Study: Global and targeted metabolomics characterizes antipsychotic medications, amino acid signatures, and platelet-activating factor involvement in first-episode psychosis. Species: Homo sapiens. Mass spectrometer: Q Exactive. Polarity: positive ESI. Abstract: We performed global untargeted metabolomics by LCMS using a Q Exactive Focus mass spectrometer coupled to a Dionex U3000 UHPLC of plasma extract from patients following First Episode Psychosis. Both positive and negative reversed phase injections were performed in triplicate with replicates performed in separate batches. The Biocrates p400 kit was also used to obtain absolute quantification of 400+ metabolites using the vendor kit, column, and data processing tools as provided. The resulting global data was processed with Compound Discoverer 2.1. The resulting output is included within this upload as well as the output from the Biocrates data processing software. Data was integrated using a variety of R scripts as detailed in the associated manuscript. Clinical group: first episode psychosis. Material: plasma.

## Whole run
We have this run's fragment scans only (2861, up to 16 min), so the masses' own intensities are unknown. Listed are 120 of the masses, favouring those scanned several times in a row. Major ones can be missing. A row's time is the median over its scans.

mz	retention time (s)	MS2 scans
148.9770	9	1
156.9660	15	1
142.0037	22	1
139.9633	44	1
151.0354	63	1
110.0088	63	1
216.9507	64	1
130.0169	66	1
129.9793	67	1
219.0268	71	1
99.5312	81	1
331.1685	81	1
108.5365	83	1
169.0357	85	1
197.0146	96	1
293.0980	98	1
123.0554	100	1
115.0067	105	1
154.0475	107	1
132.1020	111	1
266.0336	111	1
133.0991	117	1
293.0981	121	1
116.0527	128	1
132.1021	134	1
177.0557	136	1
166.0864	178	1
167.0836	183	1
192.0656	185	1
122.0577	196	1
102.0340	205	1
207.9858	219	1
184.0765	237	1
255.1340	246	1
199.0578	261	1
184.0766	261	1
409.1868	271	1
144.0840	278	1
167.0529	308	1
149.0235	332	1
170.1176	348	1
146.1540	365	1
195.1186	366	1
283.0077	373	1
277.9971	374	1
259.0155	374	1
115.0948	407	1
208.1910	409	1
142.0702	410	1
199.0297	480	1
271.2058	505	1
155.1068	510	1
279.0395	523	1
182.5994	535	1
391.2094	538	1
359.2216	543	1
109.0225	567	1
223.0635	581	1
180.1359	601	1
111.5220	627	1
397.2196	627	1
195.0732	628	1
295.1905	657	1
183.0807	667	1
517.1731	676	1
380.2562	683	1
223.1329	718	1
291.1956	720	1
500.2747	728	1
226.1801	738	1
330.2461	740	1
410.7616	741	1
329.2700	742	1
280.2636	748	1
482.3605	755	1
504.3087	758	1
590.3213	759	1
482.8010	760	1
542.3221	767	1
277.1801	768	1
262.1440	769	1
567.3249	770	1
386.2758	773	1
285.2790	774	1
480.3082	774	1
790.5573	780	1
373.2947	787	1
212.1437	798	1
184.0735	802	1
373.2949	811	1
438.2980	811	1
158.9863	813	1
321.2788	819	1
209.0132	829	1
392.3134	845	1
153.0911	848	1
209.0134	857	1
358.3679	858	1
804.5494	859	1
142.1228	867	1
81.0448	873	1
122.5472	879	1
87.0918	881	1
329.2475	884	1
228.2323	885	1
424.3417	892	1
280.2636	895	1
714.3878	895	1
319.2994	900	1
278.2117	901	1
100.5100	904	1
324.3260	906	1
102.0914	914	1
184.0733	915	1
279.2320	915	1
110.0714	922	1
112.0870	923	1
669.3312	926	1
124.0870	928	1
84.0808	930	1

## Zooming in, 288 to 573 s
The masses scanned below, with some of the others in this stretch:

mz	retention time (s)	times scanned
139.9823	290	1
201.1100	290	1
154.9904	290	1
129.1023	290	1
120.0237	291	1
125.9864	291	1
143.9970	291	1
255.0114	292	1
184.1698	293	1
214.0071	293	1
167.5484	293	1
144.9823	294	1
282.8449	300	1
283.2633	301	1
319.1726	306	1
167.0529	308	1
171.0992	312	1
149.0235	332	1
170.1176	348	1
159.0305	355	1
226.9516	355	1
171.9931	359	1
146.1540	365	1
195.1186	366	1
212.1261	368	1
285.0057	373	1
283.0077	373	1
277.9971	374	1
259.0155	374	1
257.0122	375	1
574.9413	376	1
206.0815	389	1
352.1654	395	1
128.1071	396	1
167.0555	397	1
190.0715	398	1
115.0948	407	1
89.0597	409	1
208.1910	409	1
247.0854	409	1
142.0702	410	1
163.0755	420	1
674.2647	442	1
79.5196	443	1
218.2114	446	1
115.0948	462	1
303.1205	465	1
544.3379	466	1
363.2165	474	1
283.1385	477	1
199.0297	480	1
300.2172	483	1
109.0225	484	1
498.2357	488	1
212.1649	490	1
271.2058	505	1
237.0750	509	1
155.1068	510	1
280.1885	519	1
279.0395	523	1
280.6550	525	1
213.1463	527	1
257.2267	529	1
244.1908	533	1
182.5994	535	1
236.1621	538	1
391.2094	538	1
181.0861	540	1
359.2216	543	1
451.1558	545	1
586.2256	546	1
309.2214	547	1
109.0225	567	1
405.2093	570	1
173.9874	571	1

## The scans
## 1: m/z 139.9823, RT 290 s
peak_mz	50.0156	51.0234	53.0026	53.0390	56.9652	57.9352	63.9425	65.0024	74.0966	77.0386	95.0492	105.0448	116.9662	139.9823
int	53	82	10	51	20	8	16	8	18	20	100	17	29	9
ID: No formula scored well. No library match.

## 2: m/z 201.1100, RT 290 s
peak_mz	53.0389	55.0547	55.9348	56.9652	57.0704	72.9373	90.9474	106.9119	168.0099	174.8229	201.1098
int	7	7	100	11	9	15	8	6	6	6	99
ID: Likely inorganic or metal-containing ion.

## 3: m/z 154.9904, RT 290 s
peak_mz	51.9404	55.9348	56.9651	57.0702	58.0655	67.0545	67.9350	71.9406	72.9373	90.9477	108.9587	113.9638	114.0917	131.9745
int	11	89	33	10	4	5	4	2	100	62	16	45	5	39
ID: Likely inorganic or metal-containing ion.

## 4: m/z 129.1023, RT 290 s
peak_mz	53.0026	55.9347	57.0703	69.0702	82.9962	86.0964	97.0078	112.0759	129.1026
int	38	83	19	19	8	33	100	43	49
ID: Likely formula C6H12N2O ([M+H]+, ion C6H13N2O+).

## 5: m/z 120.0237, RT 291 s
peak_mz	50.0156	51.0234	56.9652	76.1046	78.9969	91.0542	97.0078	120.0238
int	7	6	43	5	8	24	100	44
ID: No formula scored well. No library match.

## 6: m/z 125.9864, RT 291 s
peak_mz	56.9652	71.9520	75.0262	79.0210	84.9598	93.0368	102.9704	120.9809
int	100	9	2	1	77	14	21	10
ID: Likely inorganic or metal-containing ion.

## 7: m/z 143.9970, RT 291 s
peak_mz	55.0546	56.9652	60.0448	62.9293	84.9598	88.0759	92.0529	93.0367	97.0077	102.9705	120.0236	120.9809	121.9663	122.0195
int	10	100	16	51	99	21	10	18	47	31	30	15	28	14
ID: No formula scored well. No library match.

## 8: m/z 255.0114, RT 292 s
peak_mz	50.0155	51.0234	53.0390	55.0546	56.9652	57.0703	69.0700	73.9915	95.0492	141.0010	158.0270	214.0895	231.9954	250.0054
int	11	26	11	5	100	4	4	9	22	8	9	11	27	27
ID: By mass alone: 53.0390 C4H5+, 51.0234 C4H3+. No formula scored well. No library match.

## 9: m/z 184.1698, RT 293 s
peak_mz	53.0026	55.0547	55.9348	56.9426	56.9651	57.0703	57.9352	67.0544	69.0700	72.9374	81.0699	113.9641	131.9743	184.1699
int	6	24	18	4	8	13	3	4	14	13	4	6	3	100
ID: Likely formula C11H21NO ([M+H]+, ion C11H22NO+).
Structure candidates, most likely first: azacyclododecan-2-one, O=C1CCCCCCCCCCN1 as [M+H]+ (12%) | 11-aminoundecanoicacid, NCCCCCCCCCCC(=O)O as [M+H-H2O]+ (4%) | none of these (84%)
Peak formulas, by exact mass: 53.0026 C3HO+ | 55.0547 C4H7+ (loss of C7H15NO) | 57.0703 C4H9+ (loss of C7H13NO) | 67.0544 C5H7+ (loss of C6H15NO) | 69.0700 C5H9+ (loss of C6H13NO) | 81.0699 C6H9+ (loss of C5H13NO) | 184.1699 C11H22NO+ precursor

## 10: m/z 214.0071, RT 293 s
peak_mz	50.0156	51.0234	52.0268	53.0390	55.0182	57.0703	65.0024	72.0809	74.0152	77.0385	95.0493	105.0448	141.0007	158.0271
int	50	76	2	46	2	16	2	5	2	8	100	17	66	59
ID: No formula scored well. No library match.

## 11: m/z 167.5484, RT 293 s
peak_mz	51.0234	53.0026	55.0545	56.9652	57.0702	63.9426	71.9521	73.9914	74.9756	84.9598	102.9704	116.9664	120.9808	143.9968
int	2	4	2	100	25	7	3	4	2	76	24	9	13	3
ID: Likely inorganic or metal-containing ion.

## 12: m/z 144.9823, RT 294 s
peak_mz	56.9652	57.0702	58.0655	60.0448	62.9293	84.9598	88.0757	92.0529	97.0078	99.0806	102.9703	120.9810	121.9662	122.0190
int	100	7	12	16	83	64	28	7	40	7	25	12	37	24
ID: Likely inorganic or metal-containing ion.

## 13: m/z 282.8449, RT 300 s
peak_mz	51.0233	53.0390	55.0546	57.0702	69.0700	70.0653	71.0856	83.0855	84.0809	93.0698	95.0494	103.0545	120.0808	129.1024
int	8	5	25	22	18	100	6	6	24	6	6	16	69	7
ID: By mass alone: 71.0856 C5H11+, 70.0653 C4H8N+, 69.0700 C5H9+, 57.0702 C4H9+, 55.0546 C4H7+, 53.0390 C4H5+, 51.0233 C4H3+. Often a marker: 70.0653 (proline immonium); isomers are possible. No formula scored well. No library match.

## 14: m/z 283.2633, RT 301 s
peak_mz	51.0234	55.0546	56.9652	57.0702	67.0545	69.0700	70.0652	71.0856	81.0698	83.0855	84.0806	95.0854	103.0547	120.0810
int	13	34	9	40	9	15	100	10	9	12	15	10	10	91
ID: By mass alone: 95.0854 C7H11+, 83.0855 C6H11+, 81.0698 C6H9+, 71.0856 C5H11+, 70.0652 C4H8N+, 69.0700 C5H9+, 67.0545 C5H7+, 57.0702 C4H9+, 55.0546 C4H7+, 51.0234 C4H3+. Often a marker: 70.0652 (proline immonium); isomers are possible. No formula scored well. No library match.

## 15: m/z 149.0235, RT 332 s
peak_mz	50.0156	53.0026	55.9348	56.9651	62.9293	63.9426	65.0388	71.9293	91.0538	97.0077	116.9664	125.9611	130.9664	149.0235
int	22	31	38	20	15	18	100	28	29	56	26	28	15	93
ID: Composition C8H5O3+; not identified further.

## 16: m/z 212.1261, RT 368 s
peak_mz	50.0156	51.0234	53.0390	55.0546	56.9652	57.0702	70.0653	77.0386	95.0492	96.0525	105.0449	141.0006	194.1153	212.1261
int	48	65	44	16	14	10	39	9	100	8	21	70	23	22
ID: Tentative composition C9H19NNaO3+. This ion alone may not settle the call.
Peak formulas, by exact mass: 50.0156 C4H2+• | 51.0234 C4H3+ | 53.0390 C4H5+ | 55.0546 C4H7+ (loss of C5H12NNaO3) | 57.0702 C4H9+ (loss of C5H10NNaO3) | 70.0653 C4H8N+ (loss of C5H11NaO3) | 77.0386 C6H5+ | 95.0492 C6H7O+ | 194.1153 C9H17NNaO2+ (loss of H2O) | 212.1261 C9H19NNaO3+ precursor

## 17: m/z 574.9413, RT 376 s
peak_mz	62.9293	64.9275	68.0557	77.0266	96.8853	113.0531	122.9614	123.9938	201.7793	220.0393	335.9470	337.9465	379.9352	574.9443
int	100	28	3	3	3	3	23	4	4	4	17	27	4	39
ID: Likely inorganic or metal-containing ion.

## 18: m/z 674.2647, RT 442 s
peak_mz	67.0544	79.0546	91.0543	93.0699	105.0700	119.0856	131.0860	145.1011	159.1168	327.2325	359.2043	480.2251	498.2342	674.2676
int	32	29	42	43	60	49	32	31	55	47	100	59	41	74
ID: Precursor loses C6H8O6 to 498.2342. By mass alone: 159.1168 C12H15+, 145.1011 C11H13+, 131.0860 C10H11+, 119.0856 C9H11+, 105.0700 C8H9+, 93.0699 C7H9+, 91.0543 C7H7+, 79.0546 C6H7+, 67.0544 C5H7+. Often a marker: 91.0543 (benzyl or tropylium); isomers are possible. Candidate ion formulas, none certain: C34H44NO11S+ 0.08. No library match.

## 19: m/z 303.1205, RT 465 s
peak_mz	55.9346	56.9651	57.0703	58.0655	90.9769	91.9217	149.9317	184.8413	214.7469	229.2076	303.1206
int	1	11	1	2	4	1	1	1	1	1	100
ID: By mass alone: 58.0655 C3H8N+, 57.0703 C4H9+. No formula scored well. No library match.

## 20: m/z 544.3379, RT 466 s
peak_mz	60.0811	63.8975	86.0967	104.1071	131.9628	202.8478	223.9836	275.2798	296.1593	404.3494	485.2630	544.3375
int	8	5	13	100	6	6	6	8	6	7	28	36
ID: Likely formula C26H52NO7P ([M+Na]+, ion C26H52NNaO7P+). Class: Glycerophospholipids.
Peak formulas, by exact mass: 60.0811 C3H10N+ | 86.0967 C5H12N+ | 104.1071 C5H14NO+ | 404.3494 C24H47NNaO2+ (loss of C2H5O5P) | 485.2630 C23H43NaO7P+ (loss of C3H9N) | 544.3375 C26H52NNaO7P+ precursor

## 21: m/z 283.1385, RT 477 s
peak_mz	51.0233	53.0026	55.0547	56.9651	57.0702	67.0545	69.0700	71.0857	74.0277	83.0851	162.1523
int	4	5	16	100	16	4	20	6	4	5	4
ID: By mass alone: 71.0857 C5H11+, 69.0700 C5H9+, 57.0702 C4H9+, 55.0547 C4H7+. No formula scored well. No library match.

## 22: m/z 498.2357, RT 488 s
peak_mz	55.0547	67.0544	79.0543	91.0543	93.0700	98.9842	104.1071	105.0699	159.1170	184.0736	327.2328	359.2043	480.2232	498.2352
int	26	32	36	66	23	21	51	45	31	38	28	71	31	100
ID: By mass alone: 159.1170 C12H15+, 105.0699 C8H9+, 104.1071 C5H14NO+, 93.0700 C7H9+, 91.0543 C7H7+, 79.0543 C6H7+, 67.0544 C5H7+, 55.0547 C4H7+. Often a marker: 104.1071 (choline), 91.0543 (benzyl or tropylium); isomers are possible. No formula scored well. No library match.

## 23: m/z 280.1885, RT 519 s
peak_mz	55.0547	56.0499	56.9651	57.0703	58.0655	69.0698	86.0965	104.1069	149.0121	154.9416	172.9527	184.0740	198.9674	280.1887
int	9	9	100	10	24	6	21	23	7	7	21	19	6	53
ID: By mass alone: 104.1069 C5H14NO+, 86.0965 C5H12N+, 69.0698 C5H9+, 58.0655 C3H8N+, 57.0703 C4H9+, 56.0499 C3H6N+, 55.0547 C4H7+. Often a marker: 104.1069 (choline); isomers are possible. No formula scored well. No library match.

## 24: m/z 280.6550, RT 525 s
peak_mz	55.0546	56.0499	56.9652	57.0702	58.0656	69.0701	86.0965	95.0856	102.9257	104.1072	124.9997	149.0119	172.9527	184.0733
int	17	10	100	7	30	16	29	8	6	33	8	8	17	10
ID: By mass alone: 69.0701 C5H9+, 58.0656 C3H8N+, 57.0702 C4H9+, 56.0499 C3H6N+, 55.0546 C4H7+. No formula scored well. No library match.

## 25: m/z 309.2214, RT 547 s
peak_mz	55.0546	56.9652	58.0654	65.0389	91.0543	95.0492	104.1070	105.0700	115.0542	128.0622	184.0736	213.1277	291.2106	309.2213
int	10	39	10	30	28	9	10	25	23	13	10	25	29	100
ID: Composition C22H29O+; not identified further.
Peak formulas, by exact mass: 55.0546 C4H7+ | 65.0389 C5H5+ | 91.0543 C7H7+ | 95.0492 C6H7O+ | 105.0700 C8H9+ | 115.0542 C9H7+ (loss of C13H22O) | 128.0622 C10H8+• | 213.1277 C15H17O+ (loss of C7H12) | 291.2106 C22H27+ (loss of H2O) | 309.2213 C22H29O+ precursor

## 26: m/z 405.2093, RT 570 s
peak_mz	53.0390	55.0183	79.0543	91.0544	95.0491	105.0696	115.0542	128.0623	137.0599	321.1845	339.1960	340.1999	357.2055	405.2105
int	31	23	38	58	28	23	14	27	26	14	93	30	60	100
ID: Precursor loses CH4S to 357.2055. Candidate ion formulas, none certain: C23H33O4S+ 0.79. If C23H33O4S+: assigned product ions: 357.2055 C22H29O4+, 339.1960 C22H27O3+, 321.1845 C22H25O2+, 137.0599 C8H9O2+, 115.0542 C9H7+, 105.0696 C8H9+, 95.0491 C6H7O+, 91.0544 C7H7+, 79.0543 C6H7+, 55.0183 C3H3O+, 53.0390 C4H5+. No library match.

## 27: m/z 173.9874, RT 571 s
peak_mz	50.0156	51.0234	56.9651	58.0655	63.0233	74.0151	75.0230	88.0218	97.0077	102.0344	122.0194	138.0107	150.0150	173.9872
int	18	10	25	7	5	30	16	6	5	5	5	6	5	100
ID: Composition C7H6Cl2N+; not identified further. May be an in-source fragment.
Peak formulas, by exact mass: 50.0156 C4H2+• | 51.0234 C4H3+ (loss of C3H3Cl2N) | 63.0233 C5H3+ (loss of C2H3Cl2N) | 138.0107 C7H5ClN+ (loss of HCl) | 173.9872 C7H6Cl2N+ precursor

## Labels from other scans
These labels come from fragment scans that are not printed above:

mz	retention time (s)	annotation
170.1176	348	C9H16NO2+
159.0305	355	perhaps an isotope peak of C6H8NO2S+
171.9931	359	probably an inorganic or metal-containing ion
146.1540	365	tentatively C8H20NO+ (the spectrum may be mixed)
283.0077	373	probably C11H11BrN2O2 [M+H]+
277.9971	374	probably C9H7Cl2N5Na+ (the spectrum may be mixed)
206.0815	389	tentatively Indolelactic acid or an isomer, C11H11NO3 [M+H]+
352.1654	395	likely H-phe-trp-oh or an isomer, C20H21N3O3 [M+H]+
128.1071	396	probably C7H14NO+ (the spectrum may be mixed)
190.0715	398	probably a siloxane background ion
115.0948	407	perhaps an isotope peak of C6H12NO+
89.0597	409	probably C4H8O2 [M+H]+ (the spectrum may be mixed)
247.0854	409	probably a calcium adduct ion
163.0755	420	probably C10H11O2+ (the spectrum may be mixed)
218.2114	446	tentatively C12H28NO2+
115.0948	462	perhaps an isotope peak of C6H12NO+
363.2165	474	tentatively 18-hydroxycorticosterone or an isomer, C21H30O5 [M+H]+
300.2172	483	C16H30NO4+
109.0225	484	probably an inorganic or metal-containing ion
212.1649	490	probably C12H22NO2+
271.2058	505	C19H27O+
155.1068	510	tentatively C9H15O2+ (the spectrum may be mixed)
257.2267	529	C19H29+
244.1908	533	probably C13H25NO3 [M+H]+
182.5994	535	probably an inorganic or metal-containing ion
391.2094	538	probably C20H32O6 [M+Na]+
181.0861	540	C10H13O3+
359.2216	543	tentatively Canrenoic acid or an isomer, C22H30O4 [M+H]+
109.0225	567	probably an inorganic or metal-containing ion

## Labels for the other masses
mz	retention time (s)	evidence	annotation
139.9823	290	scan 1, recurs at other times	unknown (perhaps background, or a peak's tail)
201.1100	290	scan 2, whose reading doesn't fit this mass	unknown
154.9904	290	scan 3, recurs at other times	probably an inorganic or metal-containing ion (perhaps background, or a peak's tail)
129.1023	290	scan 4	probably C6H12N2O [M+H]+
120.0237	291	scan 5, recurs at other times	unknown (perhaps background, or a peak's tail)
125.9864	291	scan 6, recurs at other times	probably an inorganic or metal-containing ion (perhaps background, or a peak's tail)
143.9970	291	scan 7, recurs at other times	unknown (perhaps background, or a peak's tail)
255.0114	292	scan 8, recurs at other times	unknown (perhaps background, or a peak's tail)
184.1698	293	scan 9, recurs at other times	probably C11H21NO [M+H]+ (perhaps background, or a peak's tail)
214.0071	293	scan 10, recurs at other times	unknown (perhaps background, or a peak's tail)
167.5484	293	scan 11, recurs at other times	probably an inorganic or metal-containing ion (perhaps background, or a peak's tail)
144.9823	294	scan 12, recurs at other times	probably an inorganic or metal-containing ion (perhaps background, or a peak's tail)
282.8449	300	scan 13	unknown
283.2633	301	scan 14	unknown
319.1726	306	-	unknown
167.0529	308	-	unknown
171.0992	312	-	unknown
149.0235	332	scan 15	probably C8H5O3+
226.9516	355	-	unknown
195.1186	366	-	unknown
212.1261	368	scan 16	tentatively C9H19NNaO3+
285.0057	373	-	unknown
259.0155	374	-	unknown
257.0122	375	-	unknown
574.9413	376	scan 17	probably an inorganic or metal-containing ion
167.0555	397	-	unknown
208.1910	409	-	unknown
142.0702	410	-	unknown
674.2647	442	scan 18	unknown
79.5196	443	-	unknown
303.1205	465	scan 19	unknown
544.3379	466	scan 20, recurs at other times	probably C26H52NO7P [M+Na]+ (perhaps background, or a peak's tail)
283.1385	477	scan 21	unknown
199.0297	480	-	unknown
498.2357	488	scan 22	unknown
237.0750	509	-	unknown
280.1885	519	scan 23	unknown
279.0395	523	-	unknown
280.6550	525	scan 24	unknown
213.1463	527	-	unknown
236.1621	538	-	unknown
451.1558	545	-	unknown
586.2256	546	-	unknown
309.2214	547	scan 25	C22H29O+
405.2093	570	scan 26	unknown
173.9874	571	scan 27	probably C7H6Cl2N+